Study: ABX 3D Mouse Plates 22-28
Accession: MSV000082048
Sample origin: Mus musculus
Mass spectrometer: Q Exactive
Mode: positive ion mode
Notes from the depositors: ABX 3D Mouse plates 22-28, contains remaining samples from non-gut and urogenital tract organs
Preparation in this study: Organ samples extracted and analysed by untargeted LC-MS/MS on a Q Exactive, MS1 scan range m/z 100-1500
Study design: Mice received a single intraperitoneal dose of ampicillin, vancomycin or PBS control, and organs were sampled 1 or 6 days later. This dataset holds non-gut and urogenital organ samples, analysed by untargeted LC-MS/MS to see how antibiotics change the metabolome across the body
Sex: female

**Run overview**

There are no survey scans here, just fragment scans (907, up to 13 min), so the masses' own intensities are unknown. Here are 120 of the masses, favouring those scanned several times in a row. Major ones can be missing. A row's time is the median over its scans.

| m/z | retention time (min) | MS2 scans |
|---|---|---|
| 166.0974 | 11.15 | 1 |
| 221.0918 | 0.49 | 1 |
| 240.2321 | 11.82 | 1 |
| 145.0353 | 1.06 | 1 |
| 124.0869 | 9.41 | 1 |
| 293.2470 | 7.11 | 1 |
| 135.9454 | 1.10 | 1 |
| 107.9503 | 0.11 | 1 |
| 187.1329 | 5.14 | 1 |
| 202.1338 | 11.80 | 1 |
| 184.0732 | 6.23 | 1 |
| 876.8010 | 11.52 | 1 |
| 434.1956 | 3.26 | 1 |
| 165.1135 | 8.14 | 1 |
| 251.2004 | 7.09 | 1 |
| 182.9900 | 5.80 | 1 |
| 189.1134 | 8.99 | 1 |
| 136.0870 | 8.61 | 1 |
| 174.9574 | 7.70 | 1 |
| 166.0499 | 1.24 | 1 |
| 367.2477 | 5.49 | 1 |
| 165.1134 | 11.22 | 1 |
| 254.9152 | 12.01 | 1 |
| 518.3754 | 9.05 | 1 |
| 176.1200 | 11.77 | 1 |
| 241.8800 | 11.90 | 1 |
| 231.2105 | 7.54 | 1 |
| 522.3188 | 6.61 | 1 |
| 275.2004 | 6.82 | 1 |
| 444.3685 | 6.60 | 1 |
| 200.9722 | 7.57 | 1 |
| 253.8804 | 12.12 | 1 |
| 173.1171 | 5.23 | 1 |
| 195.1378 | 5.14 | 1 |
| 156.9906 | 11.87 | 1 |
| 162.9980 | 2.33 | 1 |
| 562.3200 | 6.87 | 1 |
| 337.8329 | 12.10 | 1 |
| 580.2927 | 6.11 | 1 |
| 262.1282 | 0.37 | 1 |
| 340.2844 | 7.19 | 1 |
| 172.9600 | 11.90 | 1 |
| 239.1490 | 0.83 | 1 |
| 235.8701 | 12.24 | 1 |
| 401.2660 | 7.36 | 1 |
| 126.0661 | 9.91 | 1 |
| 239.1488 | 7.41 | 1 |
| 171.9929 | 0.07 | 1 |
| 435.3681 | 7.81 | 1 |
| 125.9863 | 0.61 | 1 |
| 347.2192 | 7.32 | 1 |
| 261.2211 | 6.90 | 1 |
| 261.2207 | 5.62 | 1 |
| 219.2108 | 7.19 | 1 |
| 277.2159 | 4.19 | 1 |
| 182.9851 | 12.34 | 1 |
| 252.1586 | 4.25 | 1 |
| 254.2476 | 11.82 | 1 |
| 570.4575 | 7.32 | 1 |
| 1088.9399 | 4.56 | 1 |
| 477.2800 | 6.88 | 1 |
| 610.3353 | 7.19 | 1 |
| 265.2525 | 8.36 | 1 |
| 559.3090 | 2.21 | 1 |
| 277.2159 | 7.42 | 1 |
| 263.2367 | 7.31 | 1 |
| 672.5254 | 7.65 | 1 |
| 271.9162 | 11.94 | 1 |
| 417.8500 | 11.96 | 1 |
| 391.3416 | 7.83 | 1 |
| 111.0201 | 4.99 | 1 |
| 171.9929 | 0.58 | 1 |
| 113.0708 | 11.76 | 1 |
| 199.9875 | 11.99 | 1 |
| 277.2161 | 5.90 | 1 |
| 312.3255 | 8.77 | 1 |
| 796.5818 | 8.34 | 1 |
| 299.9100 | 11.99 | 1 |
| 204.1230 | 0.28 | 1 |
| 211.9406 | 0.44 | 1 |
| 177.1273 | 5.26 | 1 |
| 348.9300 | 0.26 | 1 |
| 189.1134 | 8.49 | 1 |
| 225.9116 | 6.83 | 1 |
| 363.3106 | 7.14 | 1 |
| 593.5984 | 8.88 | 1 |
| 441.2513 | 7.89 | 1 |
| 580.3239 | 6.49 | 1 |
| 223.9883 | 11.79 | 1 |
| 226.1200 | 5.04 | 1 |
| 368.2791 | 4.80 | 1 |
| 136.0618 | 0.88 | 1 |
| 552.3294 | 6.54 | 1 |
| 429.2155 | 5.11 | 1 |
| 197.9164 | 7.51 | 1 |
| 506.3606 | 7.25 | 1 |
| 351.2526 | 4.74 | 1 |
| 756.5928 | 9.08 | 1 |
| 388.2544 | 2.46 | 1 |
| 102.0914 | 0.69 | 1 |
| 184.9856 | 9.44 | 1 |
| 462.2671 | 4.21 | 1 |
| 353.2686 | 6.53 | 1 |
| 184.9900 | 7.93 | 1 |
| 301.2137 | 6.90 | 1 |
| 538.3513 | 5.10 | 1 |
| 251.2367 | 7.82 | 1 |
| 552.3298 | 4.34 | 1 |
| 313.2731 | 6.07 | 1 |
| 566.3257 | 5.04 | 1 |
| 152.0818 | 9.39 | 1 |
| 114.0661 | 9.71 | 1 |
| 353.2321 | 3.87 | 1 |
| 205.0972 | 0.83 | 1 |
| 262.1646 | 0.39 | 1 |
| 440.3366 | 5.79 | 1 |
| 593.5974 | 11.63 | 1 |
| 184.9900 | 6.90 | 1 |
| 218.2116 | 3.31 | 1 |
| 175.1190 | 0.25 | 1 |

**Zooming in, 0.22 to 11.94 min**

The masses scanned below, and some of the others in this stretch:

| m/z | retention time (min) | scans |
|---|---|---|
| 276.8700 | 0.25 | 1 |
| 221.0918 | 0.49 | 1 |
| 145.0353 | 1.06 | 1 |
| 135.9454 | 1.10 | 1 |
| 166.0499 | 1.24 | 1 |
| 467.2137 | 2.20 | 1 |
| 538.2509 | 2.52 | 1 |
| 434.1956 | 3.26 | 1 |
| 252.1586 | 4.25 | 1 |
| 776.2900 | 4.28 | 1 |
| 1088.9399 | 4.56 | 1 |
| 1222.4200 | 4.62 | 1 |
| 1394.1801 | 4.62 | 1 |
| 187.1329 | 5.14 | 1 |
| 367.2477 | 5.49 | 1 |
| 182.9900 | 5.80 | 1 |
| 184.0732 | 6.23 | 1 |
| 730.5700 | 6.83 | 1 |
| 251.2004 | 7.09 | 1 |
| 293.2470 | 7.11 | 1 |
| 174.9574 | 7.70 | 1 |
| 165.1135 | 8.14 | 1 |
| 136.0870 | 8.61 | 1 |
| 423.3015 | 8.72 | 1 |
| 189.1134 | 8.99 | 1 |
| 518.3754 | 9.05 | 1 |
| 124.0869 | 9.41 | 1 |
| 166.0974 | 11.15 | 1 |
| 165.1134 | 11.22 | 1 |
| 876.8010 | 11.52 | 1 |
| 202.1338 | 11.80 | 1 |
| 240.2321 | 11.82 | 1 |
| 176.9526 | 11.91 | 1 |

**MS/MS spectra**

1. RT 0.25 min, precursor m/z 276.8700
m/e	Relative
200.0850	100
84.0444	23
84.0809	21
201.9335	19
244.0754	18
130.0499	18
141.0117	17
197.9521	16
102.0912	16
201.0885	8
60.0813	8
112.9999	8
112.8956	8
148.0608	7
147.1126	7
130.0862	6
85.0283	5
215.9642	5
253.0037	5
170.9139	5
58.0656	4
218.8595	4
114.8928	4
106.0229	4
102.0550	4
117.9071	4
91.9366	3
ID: Small ions: 60.0813 C3H10N+.

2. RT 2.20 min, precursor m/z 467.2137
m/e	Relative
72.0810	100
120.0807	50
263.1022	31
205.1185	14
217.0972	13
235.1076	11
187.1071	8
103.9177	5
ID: Likely formula C21H30N4O8 ([M+H]+, ion C21H31N4O8+). Confidence 0.99. Likely class: Polypeptides.
Candidates for C21H30N4O8 [M+H]+, with the chance of each: CC(C)C(NC(=O)C(CC(=O)O)NC(=O)C(N)Cc1ccccc1)C(=O)NC(CO)C(=O)O (in silico) (15%) | CC(C)C(NC(=O)C(Cc1ccccc1)NC(=O)C(N)CC(=O)O)C(=O)NC(CO)C(=O)O (in silico) (5%) | something else (80%)

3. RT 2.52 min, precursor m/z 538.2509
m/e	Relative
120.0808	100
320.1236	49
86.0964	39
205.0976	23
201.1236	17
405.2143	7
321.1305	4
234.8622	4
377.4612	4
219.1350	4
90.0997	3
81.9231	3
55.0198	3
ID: Likely formula C24H35N5O9 ([M+H]+, ion C24H36N5O9+). Confidence 0.98. Likely class: Polypeptides.

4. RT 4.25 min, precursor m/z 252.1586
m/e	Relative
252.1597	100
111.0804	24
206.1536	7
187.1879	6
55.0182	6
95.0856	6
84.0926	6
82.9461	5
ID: Ion formula C14H22NO3+; adduct and structure open. Confidence 0.99.

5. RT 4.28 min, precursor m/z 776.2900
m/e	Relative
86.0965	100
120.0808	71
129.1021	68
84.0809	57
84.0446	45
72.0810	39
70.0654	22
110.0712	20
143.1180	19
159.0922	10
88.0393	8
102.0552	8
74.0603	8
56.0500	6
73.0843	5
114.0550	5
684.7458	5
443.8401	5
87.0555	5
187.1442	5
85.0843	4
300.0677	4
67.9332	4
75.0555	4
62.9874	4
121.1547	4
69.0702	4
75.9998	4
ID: Small ions: 129.1021 C6H13N2O+, 120.0808 C8H10N+, 86.0965 C5H12N+, 84.0809 C5H10N+, 84.0446 C4H6NO+.

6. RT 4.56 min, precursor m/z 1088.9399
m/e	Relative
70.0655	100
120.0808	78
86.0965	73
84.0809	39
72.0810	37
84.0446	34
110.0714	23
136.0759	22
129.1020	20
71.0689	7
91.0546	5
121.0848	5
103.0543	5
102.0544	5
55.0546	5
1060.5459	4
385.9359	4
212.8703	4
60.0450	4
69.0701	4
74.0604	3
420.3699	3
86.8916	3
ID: Small ions: 120.0808 C8H10N+, 86.0965 C5H12N+, 84.0809 C5H10N+, 72.0810 C4H10N+, 70.0655 C4H8N+.

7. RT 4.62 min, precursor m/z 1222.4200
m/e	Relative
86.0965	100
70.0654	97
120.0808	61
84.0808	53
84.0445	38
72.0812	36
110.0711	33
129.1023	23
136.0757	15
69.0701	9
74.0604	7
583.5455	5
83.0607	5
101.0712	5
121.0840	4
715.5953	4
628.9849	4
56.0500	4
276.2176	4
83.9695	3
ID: Small ions: 120.0808 C8H10N+, 86.0965 C5H12N+, 84.0808 C5H10N+, 84.0445 C4H6NO+, 70.0654 C4H8N+.

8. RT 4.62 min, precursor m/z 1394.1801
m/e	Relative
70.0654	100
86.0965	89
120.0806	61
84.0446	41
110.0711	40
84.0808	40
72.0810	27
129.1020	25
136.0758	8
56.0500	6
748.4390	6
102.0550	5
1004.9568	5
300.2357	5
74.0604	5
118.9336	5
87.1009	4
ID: Small ions: 120.0806 C8H10N+, 110.0711 C5H8N3+, 86.0965 C5H12N+, 84.0446 C4H6NO+, 70.0654 C4H8N+.

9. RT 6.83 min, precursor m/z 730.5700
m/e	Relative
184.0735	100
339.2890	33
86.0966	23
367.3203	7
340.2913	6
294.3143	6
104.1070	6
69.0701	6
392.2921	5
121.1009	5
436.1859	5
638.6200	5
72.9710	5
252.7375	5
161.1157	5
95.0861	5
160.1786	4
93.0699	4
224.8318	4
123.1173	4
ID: Small ions: 121.1009 C9H13+, 104.1070 C5H14NO+, 86.0966 C5H12N+, 69.0701 C5H9+.

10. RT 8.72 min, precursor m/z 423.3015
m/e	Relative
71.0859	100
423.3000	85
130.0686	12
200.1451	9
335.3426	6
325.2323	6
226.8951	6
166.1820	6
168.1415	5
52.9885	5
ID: Candidate ion formulas, none certain: C27H39N2O2+ 0.15. Small ions: 71.0859 C5H11+.

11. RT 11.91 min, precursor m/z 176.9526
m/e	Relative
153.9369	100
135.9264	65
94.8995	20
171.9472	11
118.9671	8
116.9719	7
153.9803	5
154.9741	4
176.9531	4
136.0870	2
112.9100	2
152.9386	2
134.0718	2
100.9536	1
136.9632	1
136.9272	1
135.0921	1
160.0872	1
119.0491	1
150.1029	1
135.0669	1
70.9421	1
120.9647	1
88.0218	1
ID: Reads as inorganic or metal-containing ion. Confidence 0.80.

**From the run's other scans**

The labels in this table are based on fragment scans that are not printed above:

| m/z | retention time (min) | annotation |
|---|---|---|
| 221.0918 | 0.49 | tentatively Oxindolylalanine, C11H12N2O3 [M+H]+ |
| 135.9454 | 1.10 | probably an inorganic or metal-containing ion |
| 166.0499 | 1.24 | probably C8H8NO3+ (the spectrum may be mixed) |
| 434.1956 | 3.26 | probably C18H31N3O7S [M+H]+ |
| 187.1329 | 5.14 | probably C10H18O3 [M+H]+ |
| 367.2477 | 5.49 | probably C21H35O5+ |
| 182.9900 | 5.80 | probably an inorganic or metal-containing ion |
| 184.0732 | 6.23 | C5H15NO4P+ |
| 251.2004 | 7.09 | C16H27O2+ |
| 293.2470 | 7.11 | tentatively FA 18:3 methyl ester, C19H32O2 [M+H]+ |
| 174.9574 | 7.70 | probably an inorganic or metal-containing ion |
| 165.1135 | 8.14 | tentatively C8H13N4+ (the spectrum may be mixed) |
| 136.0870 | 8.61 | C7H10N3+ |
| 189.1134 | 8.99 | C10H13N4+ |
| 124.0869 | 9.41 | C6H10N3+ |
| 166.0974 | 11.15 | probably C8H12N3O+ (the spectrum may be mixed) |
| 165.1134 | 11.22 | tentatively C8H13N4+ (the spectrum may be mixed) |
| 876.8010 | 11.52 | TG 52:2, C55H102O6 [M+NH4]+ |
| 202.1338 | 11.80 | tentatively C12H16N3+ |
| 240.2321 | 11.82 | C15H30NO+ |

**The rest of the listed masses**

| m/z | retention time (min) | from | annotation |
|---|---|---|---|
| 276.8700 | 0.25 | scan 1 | unlabelled |
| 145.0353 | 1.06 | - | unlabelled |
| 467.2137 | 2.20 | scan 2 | probably C21H30N4O8 [M+H]+ |
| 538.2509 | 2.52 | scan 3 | probably C24H35N5O9 [M+H]+ |
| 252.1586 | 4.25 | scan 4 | C14H22NO3+ |
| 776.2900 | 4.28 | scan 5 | unlabelled |
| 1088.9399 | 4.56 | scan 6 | unlabelled |
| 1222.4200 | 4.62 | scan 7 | unlabelled |
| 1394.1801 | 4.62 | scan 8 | unlabelled |
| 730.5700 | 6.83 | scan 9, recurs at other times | unlabelled (perhaps background, or a peak's tail) |
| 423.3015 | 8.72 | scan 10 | unlabelled |
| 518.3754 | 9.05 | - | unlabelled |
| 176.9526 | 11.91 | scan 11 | probably an inorganic or metal-containing ion |